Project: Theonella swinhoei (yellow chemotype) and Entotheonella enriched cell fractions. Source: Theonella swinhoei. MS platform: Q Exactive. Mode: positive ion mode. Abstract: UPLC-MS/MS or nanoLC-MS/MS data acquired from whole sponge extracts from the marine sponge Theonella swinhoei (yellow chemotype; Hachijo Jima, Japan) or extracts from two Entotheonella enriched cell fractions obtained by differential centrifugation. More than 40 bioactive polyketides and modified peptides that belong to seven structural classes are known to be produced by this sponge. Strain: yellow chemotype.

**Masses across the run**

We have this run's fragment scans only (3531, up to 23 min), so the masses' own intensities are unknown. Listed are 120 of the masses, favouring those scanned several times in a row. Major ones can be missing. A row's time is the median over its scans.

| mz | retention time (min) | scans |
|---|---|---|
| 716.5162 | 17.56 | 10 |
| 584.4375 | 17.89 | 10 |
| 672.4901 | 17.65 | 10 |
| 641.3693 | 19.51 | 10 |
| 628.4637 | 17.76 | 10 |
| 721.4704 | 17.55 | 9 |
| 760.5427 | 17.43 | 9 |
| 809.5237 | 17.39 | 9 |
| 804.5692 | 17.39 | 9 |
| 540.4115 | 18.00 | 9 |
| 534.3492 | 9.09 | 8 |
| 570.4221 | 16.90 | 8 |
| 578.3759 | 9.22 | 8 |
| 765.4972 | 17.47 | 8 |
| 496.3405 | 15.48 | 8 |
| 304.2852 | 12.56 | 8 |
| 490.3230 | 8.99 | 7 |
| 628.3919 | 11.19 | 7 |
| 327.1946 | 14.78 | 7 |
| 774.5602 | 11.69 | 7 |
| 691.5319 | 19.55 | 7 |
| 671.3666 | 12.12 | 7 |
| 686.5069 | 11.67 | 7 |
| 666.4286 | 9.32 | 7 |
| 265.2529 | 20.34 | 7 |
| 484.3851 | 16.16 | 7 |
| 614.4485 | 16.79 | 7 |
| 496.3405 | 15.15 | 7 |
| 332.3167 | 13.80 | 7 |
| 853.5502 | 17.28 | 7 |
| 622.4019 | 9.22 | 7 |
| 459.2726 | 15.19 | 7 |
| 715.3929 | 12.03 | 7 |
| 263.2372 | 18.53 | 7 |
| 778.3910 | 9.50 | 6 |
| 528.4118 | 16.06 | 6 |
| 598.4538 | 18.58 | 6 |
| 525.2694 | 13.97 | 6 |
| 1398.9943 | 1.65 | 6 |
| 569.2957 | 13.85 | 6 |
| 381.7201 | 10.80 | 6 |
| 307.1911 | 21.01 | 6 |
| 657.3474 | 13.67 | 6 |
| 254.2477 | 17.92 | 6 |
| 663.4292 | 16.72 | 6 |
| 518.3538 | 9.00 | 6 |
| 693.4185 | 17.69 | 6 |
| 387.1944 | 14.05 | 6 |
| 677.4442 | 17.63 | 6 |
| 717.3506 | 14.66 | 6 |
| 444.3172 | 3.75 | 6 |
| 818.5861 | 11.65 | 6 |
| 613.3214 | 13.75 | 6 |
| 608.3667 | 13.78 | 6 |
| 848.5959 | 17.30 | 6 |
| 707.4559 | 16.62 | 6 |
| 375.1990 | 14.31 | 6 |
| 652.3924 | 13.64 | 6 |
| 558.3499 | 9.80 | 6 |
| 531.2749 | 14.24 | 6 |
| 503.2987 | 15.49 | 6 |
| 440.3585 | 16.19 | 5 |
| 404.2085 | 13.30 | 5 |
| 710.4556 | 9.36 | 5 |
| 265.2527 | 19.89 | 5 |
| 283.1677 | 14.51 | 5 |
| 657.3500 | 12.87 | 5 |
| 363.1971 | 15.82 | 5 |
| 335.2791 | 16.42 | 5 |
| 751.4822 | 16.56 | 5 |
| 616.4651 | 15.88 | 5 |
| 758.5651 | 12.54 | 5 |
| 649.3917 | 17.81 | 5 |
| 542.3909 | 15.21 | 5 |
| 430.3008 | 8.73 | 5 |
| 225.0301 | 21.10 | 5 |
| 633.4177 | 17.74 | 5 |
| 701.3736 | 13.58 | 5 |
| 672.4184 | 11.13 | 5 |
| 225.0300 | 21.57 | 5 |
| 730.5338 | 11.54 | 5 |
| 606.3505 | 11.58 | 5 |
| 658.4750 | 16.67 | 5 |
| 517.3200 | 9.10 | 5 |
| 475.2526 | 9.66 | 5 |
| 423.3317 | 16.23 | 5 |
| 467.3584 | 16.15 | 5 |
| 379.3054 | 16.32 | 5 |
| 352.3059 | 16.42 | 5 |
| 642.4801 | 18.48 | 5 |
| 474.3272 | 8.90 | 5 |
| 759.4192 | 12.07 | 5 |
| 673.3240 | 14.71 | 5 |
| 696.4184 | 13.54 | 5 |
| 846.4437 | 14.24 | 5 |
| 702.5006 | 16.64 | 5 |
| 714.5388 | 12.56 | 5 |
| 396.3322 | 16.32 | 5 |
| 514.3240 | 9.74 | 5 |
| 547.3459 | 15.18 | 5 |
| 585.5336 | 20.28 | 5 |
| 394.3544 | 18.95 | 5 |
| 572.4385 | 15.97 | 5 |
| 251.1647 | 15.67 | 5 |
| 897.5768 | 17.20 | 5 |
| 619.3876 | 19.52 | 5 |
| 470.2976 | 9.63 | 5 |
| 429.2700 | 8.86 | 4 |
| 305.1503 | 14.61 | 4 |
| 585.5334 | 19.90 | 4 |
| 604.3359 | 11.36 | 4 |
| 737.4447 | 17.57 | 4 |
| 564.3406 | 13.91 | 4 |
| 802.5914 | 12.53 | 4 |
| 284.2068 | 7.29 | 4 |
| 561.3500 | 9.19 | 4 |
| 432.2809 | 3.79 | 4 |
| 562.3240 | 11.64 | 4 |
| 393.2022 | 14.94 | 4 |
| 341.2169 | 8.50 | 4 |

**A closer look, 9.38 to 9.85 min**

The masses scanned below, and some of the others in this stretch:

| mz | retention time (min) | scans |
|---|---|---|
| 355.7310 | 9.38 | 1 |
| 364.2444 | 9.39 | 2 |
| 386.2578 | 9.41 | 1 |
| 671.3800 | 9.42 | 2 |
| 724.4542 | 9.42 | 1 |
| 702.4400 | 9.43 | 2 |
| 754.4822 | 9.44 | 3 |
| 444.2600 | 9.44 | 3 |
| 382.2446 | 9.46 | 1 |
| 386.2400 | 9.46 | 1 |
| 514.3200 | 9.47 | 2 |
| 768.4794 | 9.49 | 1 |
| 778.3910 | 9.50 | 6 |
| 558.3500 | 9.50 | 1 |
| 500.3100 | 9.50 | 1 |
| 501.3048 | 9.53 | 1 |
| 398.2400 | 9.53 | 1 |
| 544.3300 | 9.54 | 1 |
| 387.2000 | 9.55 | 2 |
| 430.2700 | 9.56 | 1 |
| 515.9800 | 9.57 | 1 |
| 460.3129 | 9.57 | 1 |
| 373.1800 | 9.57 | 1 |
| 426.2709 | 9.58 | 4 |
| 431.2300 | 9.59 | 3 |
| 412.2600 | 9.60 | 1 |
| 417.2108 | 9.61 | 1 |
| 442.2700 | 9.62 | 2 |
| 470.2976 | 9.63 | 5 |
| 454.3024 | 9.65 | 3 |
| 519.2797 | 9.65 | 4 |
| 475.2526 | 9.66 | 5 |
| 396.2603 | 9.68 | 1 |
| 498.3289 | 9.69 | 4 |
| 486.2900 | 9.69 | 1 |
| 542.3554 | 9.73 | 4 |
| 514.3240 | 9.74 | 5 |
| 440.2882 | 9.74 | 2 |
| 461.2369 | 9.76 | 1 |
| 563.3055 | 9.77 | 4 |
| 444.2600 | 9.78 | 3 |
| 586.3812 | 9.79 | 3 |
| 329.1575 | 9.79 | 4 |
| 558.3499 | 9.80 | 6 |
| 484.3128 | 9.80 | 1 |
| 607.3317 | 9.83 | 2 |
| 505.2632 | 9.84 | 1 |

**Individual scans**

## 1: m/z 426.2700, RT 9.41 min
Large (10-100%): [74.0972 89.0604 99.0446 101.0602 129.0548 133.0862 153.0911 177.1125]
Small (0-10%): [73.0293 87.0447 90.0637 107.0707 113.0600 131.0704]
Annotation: Tentatively C#CCOCCOCCOCCOCCOCCOCCOCCOCCO (C19H36O9, [M+NH4]+).
Structure candidates for C19H36O9 [M+NH4]+, most likely first:
0.60 C#CCOCCOCCOCCOCCOCCOCCOCCOCCO
0.40 something else
Assigned peaks:
73.0293 C3H5O2+
87.0447 C4H7O2+
89.0604 C4H9O2+
99.0446 C5H7O2+
101.0602 C5H9O2+
113.0600 C6H9O2+
129.0548 C6H9O3+
153.0911 C9H13O2+
177.1125 C8H17O4+

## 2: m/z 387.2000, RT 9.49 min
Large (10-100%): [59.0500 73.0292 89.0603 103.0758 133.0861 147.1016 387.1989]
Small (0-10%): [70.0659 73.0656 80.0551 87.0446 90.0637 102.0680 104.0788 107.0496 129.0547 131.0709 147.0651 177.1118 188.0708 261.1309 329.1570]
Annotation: Fragments with one fitting formula: 131.0709 C6H11O3+, 103.0758 C5H11O2+, 89.0603 C4H9O2+, 87.0446 C4H7O2+, 73.0656 C4H9O+, 73.0292 C3H5O2+, 59.0500 C3H7O+. Often a marker: 89.0603 (polyethylene glycol unit); isomers are possible. Formula: undetermined. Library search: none.

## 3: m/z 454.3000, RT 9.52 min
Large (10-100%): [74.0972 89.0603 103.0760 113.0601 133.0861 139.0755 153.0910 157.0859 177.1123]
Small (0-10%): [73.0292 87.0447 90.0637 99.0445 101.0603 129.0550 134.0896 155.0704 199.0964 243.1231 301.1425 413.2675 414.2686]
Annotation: Ion formula probably C21H44NO9+.
Assigned peaks:
73.0292 C3H5O2+
74.0972 C4H12N+
87.0447 C4H7O2+
89.0603 C4H9O2+
101.0603 C5H9O2+
103.0760 C5H11O2+
113.0601 C6H9O2+
129.0550 C6H9O3+
139.0755 C8H11O2+
153.0910 C9H13O2+
155.0704 C8H11O3+
157.0859 C8H13O3+
177.1123 C8H17O4+
243.1231 C12H19O5+

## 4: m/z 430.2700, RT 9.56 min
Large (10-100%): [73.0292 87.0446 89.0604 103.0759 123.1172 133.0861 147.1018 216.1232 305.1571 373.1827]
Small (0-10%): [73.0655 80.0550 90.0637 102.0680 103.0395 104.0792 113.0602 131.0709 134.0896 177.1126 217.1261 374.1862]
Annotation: Fragments with one fitting formula: 131.0709 C6H11O3+, 123.1172 C9H15+, 103.0759 C5H11O2+, 89.0604 C4H9O2+, 87.0446 C4H7O2+, 73.0655 C4H9O+, 73.0292 C3H5O2+. Often a marker: 89.0604 (polyethylene glycol unit); isomers are possible. Formula: undetermined. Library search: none.

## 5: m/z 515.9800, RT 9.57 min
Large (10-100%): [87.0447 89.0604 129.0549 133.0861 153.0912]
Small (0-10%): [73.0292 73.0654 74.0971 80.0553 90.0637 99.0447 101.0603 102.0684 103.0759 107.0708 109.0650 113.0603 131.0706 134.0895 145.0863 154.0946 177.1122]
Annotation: Fragments with one fitting formula: 101.0603 C5H9O2+, 99.0447 C5H7O2+, 89.0604 C4H9O2+, 87.0447 C4H7O2+, 73.0292 C3H5O2+. Often a marker: 89.0604 (polyethylene glycol unit); isomers are possible. Formula: undetermined. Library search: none.

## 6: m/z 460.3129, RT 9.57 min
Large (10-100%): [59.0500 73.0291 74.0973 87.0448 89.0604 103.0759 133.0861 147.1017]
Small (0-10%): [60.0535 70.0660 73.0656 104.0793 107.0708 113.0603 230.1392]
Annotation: [M+NH4]+ of C20H42O10; a weak lead is COCCOCCOCCOCCOCCOCCOCCOCCOCCOC or something close to it. Likely class: Organooxygen compounds.
Structure candidates for C20H42O10 [M+NH4]+, most likely first:
0.39 COCCOCCOCCOCCOCCOCCOCCOCCOCCOC
0.03 COCCOCCOCCOCCCOCCOCCOCCOCCOCCO (in silico)
0.58 something else
Assigned peaks:
59.0500 C3H7O+
73.0291 C3H5O2+
73.0656 C4H9O+
87.0448 C4H7O2+
89.0604 C4H9O2+
103.0759 C5H11O2+
113.0603 C6H9O2+
147.1017 C7H15O3+
230.1392 C11H20NO4+

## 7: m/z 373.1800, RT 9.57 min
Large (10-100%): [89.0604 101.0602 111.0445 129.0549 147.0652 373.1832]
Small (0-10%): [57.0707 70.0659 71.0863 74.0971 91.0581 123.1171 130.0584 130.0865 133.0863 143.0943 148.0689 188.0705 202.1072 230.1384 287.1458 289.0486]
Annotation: Fragments with one fitting formula: 123.1171 C9H15+, 111.0445 C6H7O2+, 101.0602 C5H9O2+, 89.0604 C4H9O2+, 74.0971 C4H12N+, 71.0863 C5H11+, 70.0659 C4H8N+, 57.0707 C4H9+. Often a marker: 89.0604 (polyethylene glycol unit); isomers are possible. Ranked ion formulas (unconfirmed): C17H29N2O5S+ 0.13. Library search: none.

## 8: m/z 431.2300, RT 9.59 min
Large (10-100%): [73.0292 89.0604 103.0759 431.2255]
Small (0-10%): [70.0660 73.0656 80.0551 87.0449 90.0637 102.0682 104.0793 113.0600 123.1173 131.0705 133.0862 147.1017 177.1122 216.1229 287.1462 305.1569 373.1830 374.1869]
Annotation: Fragments with one fitting formula: 123.1173 C9H15+, 103.0759 C5H11O2+, 89.0604 C4H9O2+, 87.0449 C4H7O2+, 73.0656 C4H9O+, 73.0292 C3H5O2+. Often a marker: 89.0604 (polyethylene glycol unit); isomers are possible. Ranked ion formulas (unconfirmed): C22H31N4O5+ 0.08. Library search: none.

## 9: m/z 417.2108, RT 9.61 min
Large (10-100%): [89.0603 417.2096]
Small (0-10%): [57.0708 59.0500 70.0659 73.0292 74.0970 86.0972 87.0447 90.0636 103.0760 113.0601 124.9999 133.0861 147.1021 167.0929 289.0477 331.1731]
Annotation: Fragments with one fitting formula: 103.0760 C5H11O2+, 89.0603 C4H9O2+, 87.0447 C4H7O2+, 74.0970 C4H12N+, 73.0292 C3H5O2+, 70.0659 C4H8N+, 59.0500 C3H7O+. Often a marker: 89.0603 (polyethylene glycol unit); isomers are possible. Formula: undetermined. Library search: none.

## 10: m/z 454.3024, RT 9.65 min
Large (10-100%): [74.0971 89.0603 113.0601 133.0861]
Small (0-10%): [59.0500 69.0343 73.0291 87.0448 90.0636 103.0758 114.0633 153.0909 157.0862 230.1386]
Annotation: Ion formula probably C21H44NO9+.
Assigned peaks:
59.0500 C3H7O+
73.0291 C3H5O2+
74.0971 C4H12N+
87.0448 C4H7O2+
89.0603 C4H9O2+
113.0601 C6H9O2+
153.0909 C9H13O2+
157.0862 C8H13O3+

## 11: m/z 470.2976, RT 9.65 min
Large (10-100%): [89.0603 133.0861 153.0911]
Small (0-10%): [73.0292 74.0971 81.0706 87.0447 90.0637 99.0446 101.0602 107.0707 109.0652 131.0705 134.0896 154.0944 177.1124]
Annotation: Ion formula probably C21H44NO10+.
Structure candidates for C21H40O10 [M+NH4]+, most likely first:
0.29 C#CCOCCOCCOCCOCCOCCOCCOCCOCCOCCO
0.71 something else
Assigned peaks:
87.0447 C4H7O2+
89.0603 C4H9O2+
99.0446 C5H7O2+
109.0652 C7H9O+
153.0911 C9H13O2+

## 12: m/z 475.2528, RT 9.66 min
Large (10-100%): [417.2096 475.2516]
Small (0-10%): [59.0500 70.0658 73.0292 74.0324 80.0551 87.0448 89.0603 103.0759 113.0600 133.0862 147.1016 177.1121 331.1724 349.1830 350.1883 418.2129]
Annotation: Fragments with one fitting formula: 103.0759 C5H11O2+, 89.0603 C4H9O2+, 87.0448 C4H7O2+, 73.0292 C3H5O2+, 59.0500 C3H7O+. Often a marker: 89.0603 (polyethylene glycol unit); isomers are possible. Formula: undetermined. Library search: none.

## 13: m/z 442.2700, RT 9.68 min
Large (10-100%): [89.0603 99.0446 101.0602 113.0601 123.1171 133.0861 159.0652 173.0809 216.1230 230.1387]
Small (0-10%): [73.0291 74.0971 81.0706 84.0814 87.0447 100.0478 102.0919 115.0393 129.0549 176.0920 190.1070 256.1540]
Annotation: Fragments with one fitting formula: 123.1171 C9H15+, 115.0393 C5H7O3+, 102.0919 C5H12NO+, 101.0602 C5H9O2+, 99.0446 C5H7O2+, 89.0603 C4H9O2+, 87.0447 C4H7O2+, 84.0814 C5H10N+, 81.0706 C6H9+, 74.0971 C4H12N+, 73.0291 C3H5O2+. Often a marker: 89.0603 (polyethylene glycol unit); isomers are possible. Formula: undetermined. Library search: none.

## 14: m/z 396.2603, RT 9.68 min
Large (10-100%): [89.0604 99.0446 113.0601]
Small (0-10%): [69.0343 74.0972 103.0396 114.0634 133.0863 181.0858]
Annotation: C18H38NO8+; most likely C18H34O8 as [M+NH4]+. No structure assigned.
Structure candidates for C18H34O8 [M+NH4]+, most likely first:
0.44 C=C(C)C(=O)OCCOCCOCCOCCOCCOCCOCC
0.56 something else
Assigned peaks:
69.0343 C4H5O+
89.0604 C4H9O2+
99.0446 C5H7O2+
113.0601 C6H9O2+
181.0858 C10H13O3+

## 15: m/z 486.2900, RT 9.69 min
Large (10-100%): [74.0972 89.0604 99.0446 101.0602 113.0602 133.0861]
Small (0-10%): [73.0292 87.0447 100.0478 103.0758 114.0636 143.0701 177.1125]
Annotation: Tentatively C=CC(=O)OCCOCCOCCOCCOCCOCCOCCOCCOCCO (C21H40O11, [M+NH4]+).
Structure candidates for C21H40O11 [M+NH4]+, most likely first:
0.63 C=CC(=O)OCCOCCOCCOCCOCCOCCOCCOCCOCCO
0.06 COC=C(C)C(=O)OCCOCCOCCOCCOCCOCCOCCOCCO
0.31 something else
Assigned peaks:
73.0292 C3H5O2+
87.0447 C4H7O2+
89.0604 C4H9O2+
99.0446 C5H7O2+
101.0602 C5H9O2+
103.0758 C5H11O2+
113.0602 C6H9O2+

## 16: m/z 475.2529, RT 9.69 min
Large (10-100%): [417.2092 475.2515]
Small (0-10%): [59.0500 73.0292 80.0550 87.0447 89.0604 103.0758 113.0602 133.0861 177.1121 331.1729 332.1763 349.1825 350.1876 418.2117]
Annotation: Fragments with one fitting formula: 113.0602 C6H9O2+, 103.0758 C5H11O2+, 89.0604 C4H9O2+, 87.0447 C4H7O2+, 73.0292 C3H5O2+, 59.0500 C3H7O+. Often a marker: 89.0604 (polyethylene glycol unit); isomers are possible. Formula: undetermined. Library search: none.

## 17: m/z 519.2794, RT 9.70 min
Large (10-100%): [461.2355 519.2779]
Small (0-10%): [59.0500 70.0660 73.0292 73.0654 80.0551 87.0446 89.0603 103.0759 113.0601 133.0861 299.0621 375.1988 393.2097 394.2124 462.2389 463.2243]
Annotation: Fragments with one fitting formula: 103.0759 C5H11O2+, 89.0603 C4H9O2+, 87.0446 C4H7O2+, 73.0654 C4H9O+, 73.0292 C3H5O2+, 70.0660 C4H8N+, 59.0500 C3H7O+. Often a marker: 89.0603 (polyethylene glycol unit); isomers are possible. Ranked ion formulas (unconfirmed): C23H44NaO11+ 0.25. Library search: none.

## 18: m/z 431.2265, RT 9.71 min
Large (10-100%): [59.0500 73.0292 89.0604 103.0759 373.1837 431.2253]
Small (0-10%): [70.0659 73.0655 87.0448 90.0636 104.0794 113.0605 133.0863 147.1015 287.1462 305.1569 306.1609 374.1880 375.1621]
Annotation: Tentatively C#CCOCCOCCOCCOCCOCCOCCOCCOCCO (C19H36O9, [M+Na]+). Another ion of the same compound would help confirm this.
Assigned peaks:
59.0500 C3H7O+
73.0292 C3H5O2+
73.0655 C4H9O+
87.0448 C4H7O2+
89.0604 C4H9O2+
103.0759 C5H11O2+
113.0605 C6H9O2+
147.1015 C7H15O3+
305.1569 C12H26NaO7+
373.1837 C16H30NaO8+
431.2253 C19H36NaO9+ precursor

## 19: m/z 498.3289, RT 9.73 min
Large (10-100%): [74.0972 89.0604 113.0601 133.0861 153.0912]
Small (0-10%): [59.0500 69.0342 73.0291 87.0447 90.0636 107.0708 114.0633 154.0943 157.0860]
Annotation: Fragments with one fitting formula: 89.0604 C4H9O2+, 87.0447 C4H7O2+, 74.0972 C4H12N+. Often a marker: 89.0604 (polyethylene glycol unit); isomers are possible. Ranked ion formulas (unconfirmed): C23H48NO10+ 0.33. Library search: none.

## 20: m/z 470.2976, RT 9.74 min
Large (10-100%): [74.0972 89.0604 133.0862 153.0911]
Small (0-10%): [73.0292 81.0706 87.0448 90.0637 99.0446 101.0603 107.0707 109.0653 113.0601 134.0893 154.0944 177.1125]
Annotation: Ion formula probably C21H44NO10+.
Assigned peaks:
87.0448 C4H7O2+
89.0604 C4H9O2+
99.0446 C5H7O2+
109.0653 C7H9O+
153.0911 C9H13O2+

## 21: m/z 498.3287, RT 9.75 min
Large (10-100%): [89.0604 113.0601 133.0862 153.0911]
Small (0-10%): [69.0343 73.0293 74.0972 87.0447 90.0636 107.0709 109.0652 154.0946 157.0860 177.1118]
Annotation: Fragments with one fitting formula: 113.0601 C6H9O2+, 89.0604 C4H9O2+, 87.0447 C4H7O2+, 74.0972 C4H12N+. Often a marker: 89.0604 (polyethylene glycol unit); isomers are possible. Formula: undetermined. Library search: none.

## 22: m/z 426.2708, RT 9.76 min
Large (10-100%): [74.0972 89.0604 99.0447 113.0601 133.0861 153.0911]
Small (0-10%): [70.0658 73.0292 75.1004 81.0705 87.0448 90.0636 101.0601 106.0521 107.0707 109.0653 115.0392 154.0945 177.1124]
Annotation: Ion formula probably C19H40NO9+.
Assigned peaks:
73.0292 C3H5O2+
87.0448 C4H7O2+
89.0604 C4H9O2+
99.0447 C5H7O2+
101.0601 C5H9O2+
109.0653 C7H9O+
113.0601 C6H9O2+
115.0392 C5H7O3+
153.0911 C9H13O2+
177.1124 C8H17O4+

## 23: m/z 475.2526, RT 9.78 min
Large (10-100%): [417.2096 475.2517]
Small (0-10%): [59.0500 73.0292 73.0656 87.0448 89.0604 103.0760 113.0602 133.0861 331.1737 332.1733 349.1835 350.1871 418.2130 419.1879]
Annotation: Fragments with one fitting formula: 113.0602 C6H9O2+, 103.0760 C5H11O2+, 89.0604 C4H9O2+, 87.0448 C4H7O2+, 73.0292 C3H5O2+, 59.0500 C3H7O+. Often a marker: 89.0604 (polyethylene glycol unit); isomers are possible. Formula: undetermined. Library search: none.

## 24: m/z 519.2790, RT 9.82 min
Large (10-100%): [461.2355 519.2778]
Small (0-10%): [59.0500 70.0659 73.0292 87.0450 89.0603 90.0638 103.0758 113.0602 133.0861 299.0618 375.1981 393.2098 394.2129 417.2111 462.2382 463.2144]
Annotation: Fragments with one fitting formula: 113.0602 C6H9O2+, 103.0758 C5H11O2+, 89.0603 C4H9O2+, 87.0450 C4H7O2+, 73.0292 C3H5O2+, 59.0500 C3H7O+. Often a marker: 89.0603 (polyethylene glycol unit); isomers are possible. Formula: undetermined. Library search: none.

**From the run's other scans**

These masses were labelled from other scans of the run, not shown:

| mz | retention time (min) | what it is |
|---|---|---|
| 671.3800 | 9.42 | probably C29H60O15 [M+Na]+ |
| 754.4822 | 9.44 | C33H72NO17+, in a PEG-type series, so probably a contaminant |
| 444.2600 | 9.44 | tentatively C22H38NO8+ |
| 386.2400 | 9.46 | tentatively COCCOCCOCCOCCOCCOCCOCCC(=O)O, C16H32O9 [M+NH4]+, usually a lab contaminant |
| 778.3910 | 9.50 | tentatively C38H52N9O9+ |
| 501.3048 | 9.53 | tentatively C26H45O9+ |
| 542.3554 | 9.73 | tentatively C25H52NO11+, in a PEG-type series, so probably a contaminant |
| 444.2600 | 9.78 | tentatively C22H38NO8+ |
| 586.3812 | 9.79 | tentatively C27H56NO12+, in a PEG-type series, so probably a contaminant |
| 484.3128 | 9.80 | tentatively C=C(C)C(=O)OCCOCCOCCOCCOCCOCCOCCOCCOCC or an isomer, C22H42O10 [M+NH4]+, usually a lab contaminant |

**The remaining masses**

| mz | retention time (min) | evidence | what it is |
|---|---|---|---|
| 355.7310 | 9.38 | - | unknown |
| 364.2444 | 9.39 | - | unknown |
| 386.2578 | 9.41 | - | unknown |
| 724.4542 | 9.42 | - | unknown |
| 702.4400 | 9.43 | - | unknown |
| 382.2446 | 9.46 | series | probably a PEG-type polymer or detergent, one of a series with steps of C2H4O |
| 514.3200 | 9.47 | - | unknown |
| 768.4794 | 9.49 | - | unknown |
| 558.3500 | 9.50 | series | probably a PEG-type polymer or detergent, one of a series with steps of C2H4O |
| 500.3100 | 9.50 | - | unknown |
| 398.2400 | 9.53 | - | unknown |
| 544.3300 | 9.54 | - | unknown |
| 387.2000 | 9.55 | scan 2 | unknown |
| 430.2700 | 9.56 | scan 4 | unknown |
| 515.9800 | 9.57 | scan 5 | unknown |
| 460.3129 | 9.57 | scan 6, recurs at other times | tentatively COCCOCCOCCOCCOCCOCCOCCOCCOCCOC or an isomer, C20H42O10 [M+NH4]+, usually a lab contaminant (perhaps background, or a peak's tail) |
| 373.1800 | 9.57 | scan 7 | unknown |
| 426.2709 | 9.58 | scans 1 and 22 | tentatively C#CCOCCOCCOCCOCCOCCOCCOCCOCCO, C19H36O9 [M+NH4]+, usually a lab contaminant |
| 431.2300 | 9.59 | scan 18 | tentatively C#CCOCCOCCOCCOCCOCCOCCOCCOCCO, C19H36O9 [M+Na]+, usually a lab contaminant |
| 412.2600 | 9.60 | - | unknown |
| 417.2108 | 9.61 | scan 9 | unknown |
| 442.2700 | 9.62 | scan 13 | unknown |
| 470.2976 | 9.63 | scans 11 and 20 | tentatively C21H44NO10+, in a PEG-type series, so probably a contaminant |
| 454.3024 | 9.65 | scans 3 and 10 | tentatively C21H44NO9+, in a PEG-type series, so probably a contaminant |
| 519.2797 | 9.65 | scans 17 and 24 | unknown |
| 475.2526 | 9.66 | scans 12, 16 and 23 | unknown |
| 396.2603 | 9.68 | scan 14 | probably C18H34O8 [M+NH4]+ |
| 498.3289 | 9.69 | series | probably a PEG-type polymer or detergent, one of a series with steps of C2H4O |
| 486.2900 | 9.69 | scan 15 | tentatively C=CC(=O)OCCOCCOCCOCCOCCOCCOCCOCCOCCO, C21H40O11 [M+NH4]+, usually a lab contaminant |
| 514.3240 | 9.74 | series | probably a PEG-type polymer or detergent, one of a series with steps of C2H4O |
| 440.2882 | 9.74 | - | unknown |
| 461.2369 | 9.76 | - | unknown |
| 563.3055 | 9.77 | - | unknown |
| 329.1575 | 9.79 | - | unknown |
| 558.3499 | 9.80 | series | probably a PEG-type polymer or detergent, one of a series with steps of C2H4O |
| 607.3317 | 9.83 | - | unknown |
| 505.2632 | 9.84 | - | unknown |